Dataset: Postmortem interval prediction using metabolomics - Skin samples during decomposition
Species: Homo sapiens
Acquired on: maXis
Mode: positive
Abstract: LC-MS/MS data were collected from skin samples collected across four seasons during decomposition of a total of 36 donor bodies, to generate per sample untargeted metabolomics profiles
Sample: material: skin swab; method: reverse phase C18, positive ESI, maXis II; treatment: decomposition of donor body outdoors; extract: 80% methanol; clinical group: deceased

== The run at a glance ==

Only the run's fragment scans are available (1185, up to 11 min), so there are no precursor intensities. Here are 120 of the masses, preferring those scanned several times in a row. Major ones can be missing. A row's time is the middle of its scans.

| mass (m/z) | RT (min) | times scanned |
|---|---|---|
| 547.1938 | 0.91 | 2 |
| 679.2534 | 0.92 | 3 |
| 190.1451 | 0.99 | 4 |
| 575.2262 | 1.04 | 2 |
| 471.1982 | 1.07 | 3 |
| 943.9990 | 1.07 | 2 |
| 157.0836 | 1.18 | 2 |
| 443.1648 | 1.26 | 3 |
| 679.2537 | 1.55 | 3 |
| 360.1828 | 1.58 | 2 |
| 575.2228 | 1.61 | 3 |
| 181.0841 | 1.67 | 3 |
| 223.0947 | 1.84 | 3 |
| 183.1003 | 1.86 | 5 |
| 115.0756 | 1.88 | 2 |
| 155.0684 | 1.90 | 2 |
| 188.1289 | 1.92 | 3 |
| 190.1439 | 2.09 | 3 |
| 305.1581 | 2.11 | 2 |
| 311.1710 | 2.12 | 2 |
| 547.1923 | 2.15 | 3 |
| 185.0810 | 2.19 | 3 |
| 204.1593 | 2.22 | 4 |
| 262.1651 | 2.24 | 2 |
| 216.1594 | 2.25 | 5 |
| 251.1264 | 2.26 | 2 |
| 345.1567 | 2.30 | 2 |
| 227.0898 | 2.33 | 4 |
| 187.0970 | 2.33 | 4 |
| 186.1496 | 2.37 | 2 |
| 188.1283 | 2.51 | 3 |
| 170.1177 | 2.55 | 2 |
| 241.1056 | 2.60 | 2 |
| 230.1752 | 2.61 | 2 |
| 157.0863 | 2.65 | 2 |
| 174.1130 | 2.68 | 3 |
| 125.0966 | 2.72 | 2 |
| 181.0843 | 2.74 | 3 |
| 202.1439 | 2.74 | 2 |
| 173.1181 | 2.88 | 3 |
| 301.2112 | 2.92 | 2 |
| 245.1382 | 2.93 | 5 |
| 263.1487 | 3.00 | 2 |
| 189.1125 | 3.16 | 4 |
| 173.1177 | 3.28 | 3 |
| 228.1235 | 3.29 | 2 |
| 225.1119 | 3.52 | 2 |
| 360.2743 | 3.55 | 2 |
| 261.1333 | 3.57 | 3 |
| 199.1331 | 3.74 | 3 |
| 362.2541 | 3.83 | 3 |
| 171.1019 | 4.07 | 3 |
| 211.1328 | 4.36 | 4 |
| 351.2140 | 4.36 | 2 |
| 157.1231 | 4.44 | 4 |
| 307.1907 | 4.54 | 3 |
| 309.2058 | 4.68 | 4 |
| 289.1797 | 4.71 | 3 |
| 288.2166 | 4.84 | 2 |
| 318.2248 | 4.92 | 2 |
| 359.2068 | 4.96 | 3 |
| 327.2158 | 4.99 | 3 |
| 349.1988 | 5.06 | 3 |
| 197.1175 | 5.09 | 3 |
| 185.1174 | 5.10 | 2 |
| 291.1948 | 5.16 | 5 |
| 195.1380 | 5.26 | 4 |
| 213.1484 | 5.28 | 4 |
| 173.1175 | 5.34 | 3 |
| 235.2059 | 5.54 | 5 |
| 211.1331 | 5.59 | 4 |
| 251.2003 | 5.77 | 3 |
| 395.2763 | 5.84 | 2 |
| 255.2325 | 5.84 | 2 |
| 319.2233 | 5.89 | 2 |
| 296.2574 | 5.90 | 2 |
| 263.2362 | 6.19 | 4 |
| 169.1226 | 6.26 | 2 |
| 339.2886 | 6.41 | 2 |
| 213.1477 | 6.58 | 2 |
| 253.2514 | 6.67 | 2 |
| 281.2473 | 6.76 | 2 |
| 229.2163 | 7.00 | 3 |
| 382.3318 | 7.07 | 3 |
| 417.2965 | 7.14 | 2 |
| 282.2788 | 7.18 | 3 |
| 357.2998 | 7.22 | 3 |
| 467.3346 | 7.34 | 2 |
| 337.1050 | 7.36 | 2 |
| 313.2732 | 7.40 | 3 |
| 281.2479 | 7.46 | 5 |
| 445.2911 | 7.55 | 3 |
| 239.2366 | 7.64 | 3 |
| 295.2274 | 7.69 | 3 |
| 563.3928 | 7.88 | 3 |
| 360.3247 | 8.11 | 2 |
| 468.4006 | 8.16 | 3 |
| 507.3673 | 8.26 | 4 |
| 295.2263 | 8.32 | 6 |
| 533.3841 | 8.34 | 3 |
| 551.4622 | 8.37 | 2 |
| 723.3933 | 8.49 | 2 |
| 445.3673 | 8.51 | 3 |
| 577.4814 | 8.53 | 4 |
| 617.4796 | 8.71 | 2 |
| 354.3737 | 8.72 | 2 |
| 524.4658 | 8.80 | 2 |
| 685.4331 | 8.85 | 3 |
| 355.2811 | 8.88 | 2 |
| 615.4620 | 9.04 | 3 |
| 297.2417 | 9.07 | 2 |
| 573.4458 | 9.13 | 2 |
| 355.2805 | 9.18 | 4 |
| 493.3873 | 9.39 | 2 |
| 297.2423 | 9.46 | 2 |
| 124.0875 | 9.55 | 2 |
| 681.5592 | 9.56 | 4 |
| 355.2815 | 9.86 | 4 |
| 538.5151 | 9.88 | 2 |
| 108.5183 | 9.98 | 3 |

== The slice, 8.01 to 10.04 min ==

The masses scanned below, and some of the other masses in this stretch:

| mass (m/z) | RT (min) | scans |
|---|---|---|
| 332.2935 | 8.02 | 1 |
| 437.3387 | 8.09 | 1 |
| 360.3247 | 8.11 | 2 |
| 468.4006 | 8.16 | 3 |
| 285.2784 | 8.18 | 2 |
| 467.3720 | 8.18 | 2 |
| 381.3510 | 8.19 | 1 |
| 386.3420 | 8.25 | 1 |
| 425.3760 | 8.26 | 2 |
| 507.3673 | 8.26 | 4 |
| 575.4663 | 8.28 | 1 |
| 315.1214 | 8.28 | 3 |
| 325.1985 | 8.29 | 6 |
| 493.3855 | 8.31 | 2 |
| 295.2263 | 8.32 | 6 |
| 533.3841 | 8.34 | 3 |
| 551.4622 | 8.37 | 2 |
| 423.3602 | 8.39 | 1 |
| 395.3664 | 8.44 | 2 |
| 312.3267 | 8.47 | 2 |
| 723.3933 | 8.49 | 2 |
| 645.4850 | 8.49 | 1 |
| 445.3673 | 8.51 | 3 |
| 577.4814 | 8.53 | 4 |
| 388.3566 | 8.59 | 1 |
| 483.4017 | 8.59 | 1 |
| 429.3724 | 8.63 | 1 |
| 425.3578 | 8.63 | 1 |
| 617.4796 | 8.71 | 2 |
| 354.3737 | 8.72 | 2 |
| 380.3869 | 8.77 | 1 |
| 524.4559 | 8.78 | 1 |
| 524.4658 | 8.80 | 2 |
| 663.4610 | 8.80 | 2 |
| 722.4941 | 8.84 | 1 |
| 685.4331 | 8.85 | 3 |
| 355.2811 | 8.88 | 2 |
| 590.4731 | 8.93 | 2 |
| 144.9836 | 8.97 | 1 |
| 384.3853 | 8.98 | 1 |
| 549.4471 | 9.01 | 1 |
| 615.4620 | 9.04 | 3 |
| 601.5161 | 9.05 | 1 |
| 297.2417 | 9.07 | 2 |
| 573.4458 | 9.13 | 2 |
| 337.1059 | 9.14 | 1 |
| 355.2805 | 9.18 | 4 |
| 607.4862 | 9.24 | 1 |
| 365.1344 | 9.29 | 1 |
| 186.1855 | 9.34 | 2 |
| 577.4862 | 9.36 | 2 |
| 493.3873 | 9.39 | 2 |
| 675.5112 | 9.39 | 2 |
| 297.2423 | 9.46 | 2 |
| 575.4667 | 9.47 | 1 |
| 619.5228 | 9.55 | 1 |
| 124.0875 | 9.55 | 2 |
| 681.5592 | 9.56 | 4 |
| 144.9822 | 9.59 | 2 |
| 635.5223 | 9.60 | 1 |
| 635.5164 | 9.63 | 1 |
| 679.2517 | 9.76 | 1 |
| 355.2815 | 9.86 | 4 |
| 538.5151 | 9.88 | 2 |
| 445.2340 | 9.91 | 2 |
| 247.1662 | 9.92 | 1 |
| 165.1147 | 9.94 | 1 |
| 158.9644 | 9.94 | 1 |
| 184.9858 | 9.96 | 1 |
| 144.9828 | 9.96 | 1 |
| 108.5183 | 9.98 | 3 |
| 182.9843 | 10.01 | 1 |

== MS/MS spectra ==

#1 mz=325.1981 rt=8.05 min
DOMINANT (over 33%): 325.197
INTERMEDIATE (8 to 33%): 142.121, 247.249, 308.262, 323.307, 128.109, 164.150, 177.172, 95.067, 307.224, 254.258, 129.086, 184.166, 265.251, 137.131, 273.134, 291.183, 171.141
No annotation.

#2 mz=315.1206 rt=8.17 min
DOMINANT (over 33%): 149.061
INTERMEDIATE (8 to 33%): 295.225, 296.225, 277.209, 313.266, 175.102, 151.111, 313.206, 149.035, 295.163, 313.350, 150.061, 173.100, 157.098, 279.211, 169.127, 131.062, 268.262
Tentative composition C18H19O5+. A better scan would help confirm this. Some main peaks are unassigned, so the spectrum may be mixed.

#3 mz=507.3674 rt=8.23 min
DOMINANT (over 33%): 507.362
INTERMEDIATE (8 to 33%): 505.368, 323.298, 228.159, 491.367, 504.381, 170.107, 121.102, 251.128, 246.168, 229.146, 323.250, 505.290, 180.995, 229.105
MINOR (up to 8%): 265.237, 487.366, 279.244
Precursor loses HF to 487.366. Low-mass fragments fit 121.102 C9H13+.

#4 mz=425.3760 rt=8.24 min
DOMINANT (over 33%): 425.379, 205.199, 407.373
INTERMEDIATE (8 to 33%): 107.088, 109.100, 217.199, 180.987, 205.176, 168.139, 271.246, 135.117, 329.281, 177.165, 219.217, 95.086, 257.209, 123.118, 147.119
Composition C30H49O+; not identified further. Some main peaks are unassigned, so the spectrum may be mixed.

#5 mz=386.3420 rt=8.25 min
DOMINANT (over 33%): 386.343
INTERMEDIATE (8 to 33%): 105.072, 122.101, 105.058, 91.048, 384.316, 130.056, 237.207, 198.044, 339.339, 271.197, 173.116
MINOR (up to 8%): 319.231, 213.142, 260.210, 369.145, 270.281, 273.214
Tentative composition C26H44NO+. A better scan would help confirm this.

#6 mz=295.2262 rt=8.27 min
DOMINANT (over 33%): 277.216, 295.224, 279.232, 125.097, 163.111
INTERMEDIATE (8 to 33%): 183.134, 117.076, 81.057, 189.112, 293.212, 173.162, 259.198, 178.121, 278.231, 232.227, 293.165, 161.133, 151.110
Tentative composition C18H31O3+.

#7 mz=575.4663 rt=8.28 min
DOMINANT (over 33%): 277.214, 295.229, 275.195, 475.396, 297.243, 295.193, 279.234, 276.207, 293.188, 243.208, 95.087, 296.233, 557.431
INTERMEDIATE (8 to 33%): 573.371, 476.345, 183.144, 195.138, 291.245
Tentative composition C36H63O5+. A better scan would help confirm this. Estimated probability 0.76.
Assigned peaks: m/z 95.087 C7H11+ | m/z 195.138 C12H19O2+ | m/z 243.208 C18H27+ | m/z 277.214 C18H29O2+ | m/z 279.234 C18H31O2+ | m/z 293.188 C21H25O+ | m/z 295.193 C17H27O4+ | m/z 295.229 C18H31O3+ | m/z 297.243 C18H33O3+ | m/z 475.396 C34H51O+

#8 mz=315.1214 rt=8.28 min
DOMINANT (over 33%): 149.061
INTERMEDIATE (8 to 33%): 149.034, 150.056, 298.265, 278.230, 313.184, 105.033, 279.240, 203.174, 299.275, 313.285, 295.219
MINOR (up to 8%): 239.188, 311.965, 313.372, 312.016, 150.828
[M+H]+ of C18H18O5, probably Diethylene glycol dibenzoate, O=C(OCCOCCOC(=O)c1ccccc1)c1ccccc1. A better scan would help confirm this. Estimated probability 0.71.
Ranked candidates for C18H18O5 [M+H]+: Diethylene glycol dibenzoate, O=C(OCCOCCOC(=O)c1ccccc1)c1ccccc1: 0.71 | not listed: 0.29
Assigned peaks: m/z 105.033 C7H5O+ benzoyl | m/z 149.061 C9H9O2+ (piece *CCOC(=O)c1ccccc1)

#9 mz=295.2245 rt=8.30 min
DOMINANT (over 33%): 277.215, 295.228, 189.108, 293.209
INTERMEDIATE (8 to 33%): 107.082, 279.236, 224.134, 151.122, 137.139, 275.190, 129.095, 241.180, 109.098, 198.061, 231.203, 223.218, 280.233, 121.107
Composition C18H31O3+; not identified further. A better scan would help confirm this. Some main peaks are unassigned, so the spectrum may be mixed.

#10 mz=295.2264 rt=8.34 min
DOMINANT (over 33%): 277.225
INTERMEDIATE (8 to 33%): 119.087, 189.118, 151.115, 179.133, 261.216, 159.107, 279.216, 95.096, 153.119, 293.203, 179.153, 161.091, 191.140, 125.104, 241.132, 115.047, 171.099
Unassigned.

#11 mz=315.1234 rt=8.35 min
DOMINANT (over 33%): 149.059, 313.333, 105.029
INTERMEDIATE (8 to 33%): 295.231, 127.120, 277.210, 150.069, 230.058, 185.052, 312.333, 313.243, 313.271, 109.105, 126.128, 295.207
[M+H]+ of C18H18O5, probably Diethylene glycol dibenzoate, O=C(OCCOCCOC(=O)c1ccccc1)c1ccccc1. Some main peaks are unassigned, so the spectrum may be mixed.

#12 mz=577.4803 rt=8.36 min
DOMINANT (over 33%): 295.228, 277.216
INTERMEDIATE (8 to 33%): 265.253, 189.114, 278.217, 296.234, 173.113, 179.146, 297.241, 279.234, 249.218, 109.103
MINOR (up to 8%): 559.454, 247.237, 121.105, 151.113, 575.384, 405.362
Composition C36H65O5+; not identified further. A better scan would help confirm this. Estimated probability 0.96.
Assigned peaks: m/z 109.103 C8H13+ | m/z 151.113 C10H15O+ | m/z 189.114 C9H17O4+ | m/z 265.253 C18H33O+ | m/z 277.216 C18H29O2+ | m/z 279.234 C18H31O2+ | m/z 295.228 C18H31O3+ | m/z 297.241 C18H33O3+ | m/z 405.362 C23H49O5+

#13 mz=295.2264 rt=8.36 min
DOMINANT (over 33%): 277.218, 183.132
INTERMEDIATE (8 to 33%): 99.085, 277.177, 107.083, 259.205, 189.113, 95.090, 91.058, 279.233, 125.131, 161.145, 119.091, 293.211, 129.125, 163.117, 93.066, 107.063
Composition C18H31O3+; not identified further. Some main peaks are unassigned, so the spectrum may be mixed.

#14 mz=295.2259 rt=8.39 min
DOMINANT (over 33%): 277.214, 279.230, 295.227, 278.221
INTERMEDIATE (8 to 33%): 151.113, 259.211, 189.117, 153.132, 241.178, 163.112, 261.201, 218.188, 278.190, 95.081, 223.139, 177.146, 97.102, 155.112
Tentative composition C18H31O3+.

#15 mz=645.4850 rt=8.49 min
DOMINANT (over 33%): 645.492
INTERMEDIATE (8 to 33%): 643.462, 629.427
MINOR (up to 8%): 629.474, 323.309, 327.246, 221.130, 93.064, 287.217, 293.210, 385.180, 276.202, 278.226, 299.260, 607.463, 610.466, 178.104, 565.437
Tentative composition C34H70NaO9+. Another ion of the same compound would help confirm this.

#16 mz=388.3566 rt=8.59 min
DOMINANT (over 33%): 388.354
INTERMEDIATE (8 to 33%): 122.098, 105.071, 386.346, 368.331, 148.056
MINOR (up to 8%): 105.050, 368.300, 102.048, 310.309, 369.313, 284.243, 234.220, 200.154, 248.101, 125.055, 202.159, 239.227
Composition C26H46NO+; not identified further. A better scan would help confirm this.

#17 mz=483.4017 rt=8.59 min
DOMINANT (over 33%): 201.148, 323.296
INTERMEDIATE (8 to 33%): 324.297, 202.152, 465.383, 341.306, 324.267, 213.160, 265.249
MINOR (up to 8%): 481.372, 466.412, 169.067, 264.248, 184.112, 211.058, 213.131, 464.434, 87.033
Tentative composition C29H55O5+.
Assigned peaks: m/z 201.148 C11H21O3+ | m/z 323.296 C21H39O2+ | m/z 341.306 C21H41O3+

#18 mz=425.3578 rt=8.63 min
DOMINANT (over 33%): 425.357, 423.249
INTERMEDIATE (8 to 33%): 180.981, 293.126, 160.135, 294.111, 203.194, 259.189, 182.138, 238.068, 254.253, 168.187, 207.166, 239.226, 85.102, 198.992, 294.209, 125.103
Low-mass fragments fit 160.135 C8H18NO2+, 85.102 C6H13+.

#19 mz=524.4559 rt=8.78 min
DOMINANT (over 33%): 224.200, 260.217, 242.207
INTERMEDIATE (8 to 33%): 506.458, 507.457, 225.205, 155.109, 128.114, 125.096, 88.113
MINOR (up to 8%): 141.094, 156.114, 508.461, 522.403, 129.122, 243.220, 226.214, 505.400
Low-mass fragments fit 88.113 C5H14N+.

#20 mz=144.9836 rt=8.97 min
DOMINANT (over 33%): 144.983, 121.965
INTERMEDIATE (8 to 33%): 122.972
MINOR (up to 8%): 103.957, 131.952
Tentative composition C5H2N2NaS+. A better scan would help confirm this.

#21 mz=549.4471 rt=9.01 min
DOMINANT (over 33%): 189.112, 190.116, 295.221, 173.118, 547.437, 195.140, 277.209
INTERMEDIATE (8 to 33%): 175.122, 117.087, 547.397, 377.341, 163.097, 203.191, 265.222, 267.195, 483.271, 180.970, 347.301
Tentative composition C32H62NaO5+. Another ion of the same compound would help confirm this.

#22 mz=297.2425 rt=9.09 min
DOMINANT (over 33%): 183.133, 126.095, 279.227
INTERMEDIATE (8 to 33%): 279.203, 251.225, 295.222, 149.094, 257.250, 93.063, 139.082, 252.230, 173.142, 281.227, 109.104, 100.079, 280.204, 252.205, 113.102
Tentative composition C18H33O3+. A better scan would help confirm this. Some main peaks are unassigned, so the spectrum may be mixed.

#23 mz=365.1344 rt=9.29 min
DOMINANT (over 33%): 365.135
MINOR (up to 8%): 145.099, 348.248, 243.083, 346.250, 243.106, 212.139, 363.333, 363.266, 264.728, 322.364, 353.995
Tentative composition C20H22NaO5+. Another ion of the same compound would help confirm this.

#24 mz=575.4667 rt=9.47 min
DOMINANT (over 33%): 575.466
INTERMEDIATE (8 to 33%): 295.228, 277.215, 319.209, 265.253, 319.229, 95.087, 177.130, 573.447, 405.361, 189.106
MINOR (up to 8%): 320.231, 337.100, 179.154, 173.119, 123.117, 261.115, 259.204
Tentative composition C36H63O5+.

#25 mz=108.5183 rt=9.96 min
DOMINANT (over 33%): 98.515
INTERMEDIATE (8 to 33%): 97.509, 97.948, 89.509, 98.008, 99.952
Likely inorganic or metal-containing ion. A better scan would help confirm this. Estimated probability 0.78.

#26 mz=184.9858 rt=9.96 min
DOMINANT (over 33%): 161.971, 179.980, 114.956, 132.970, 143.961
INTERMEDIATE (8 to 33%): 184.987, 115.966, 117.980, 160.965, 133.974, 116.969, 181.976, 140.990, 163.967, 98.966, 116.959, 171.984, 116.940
Likely inorganic or metal-containing ion. Estimated probability 0.80.

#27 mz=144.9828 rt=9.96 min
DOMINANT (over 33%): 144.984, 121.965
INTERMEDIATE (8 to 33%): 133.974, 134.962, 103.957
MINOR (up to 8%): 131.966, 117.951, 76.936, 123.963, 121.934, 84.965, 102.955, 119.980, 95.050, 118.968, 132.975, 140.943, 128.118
Tentative composition C5H2N2NaS+.

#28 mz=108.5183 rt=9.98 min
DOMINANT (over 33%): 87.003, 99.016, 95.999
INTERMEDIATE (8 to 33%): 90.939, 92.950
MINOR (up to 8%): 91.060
Likely inorganic or metal-containing ion. A better scan would help confirm this. Estimated probability 0.75.

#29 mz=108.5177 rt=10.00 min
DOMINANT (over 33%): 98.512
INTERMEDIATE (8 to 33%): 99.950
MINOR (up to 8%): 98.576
Likely inorganic or metal-containing ion. A better scan would help confirm this. Estimated probability 0.78.

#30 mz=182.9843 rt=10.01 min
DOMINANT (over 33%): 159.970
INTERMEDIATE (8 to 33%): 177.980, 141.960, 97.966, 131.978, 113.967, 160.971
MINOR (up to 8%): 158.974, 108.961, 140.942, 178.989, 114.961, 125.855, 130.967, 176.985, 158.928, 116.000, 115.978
Likely inorganic or metal-containing ion. Estimated probability 0.80.

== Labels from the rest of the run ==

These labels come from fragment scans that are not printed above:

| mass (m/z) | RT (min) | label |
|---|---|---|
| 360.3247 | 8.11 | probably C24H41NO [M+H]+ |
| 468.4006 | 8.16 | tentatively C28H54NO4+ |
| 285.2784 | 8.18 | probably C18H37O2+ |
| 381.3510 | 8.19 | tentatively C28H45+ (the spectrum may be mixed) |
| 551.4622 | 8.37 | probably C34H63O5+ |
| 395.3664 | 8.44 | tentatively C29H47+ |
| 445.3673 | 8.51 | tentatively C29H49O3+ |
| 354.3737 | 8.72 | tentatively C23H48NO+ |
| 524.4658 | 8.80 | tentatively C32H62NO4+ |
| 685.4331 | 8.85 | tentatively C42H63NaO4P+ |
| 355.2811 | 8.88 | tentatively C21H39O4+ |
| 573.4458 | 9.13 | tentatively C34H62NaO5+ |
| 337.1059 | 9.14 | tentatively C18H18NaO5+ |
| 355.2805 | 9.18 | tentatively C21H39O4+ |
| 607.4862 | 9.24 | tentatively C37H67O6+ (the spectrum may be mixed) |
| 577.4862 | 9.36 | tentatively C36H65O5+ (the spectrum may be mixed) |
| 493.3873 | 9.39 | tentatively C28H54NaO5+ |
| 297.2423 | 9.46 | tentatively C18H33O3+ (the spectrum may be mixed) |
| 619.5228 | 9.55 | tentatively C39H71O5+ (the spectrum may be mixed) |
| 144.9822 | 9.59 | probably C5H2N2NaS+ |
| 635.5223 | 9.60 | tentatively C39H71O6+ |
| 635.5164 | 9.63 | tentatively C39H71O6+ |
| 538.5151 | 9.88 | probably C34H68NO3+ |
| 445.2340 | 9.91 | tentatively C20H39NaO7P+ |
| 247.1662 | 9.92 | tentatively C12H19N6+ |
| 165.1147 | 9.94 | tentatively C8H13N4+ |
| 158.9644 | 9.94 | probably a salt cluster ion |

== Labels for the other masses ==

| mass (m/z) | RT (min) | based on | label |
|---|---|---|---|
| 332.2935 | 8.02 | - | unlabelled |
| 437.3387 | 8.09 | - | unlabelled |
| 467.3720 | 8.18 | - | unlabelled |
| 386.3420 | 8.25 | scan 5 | tentatively C26H44NO+ |
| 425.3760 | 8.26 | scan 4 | probably C30H49O+ (the spectrum may be mixed) |
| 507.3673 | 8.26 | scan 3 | unlabelled |
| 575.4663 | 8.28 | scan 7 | tentatively C36H63O5+ |
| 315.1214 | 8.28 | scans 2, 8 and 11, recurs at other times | likely Diethylene glycol dibenzoate, C18H18O5 [M+H]+, usually a lab contaminant (perhaps background, or a peak's tail) |
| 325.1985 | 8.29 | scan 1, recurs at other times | unlabelled (perhaps background, or a peak's tail) |
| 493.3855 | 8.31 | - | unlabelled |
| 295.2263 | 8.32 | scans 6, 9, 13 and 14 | tentatively C18H31O3+ |
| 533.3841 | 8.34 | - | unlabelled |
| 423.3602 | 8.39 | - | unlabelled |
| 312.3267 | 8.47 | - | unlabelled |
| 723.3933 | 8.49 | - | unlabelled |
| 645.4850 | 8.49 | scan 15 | tentatively C34H70NaO9+ |
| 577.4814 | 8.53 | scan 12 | probably C36H65O5+ |
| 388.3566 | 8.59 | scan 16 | probably C26H46NO+ |
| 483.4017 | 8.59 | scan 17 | tentatively C29H55O5+ |
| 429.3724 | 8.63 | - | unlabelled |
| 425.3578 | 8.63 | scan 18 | unlabelled |
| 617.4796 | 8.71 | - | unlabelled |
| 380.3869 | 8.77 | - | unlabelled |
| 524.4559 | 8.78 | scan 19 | unlabelled |
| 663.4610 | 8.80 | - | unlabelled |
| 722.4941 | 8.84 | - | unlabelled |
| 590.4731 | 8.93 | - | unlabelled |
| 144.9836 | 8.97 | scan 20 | tentatively C5H2N2NaS+ |
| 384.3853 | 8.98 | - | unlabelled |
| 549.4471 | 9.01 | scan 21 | tentatively C32H62NaO5+ |
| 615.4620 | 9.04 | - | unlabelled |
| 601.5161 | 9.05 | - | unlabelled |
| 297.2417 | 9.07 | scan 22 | tentatively C18H33O3+ (the spectrum may be mixed) |
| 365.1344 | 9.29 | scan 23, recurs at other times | tentatively C20H22NaO5+ (perhaps background, or a peak's tail) |
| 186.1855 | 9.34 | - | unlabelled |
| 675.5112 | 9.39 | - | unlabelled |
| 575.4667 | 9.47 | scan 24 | tentatively C36H63O5+ |
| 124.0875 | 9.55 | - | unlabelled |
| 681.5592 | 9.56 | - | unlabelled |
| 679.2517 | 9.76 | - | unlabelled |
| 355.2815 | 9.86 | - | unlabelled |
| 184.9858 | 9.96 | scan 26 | probably an inorganic or metal-containing ion |
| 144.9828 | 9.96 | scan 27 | tentatively C5H2N2NaS+ |
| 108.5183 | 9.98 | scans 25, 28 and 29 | probably an inorganic or metal-containing ion |
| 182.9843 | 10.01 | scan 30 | probably an inorganic or metal-containing ion |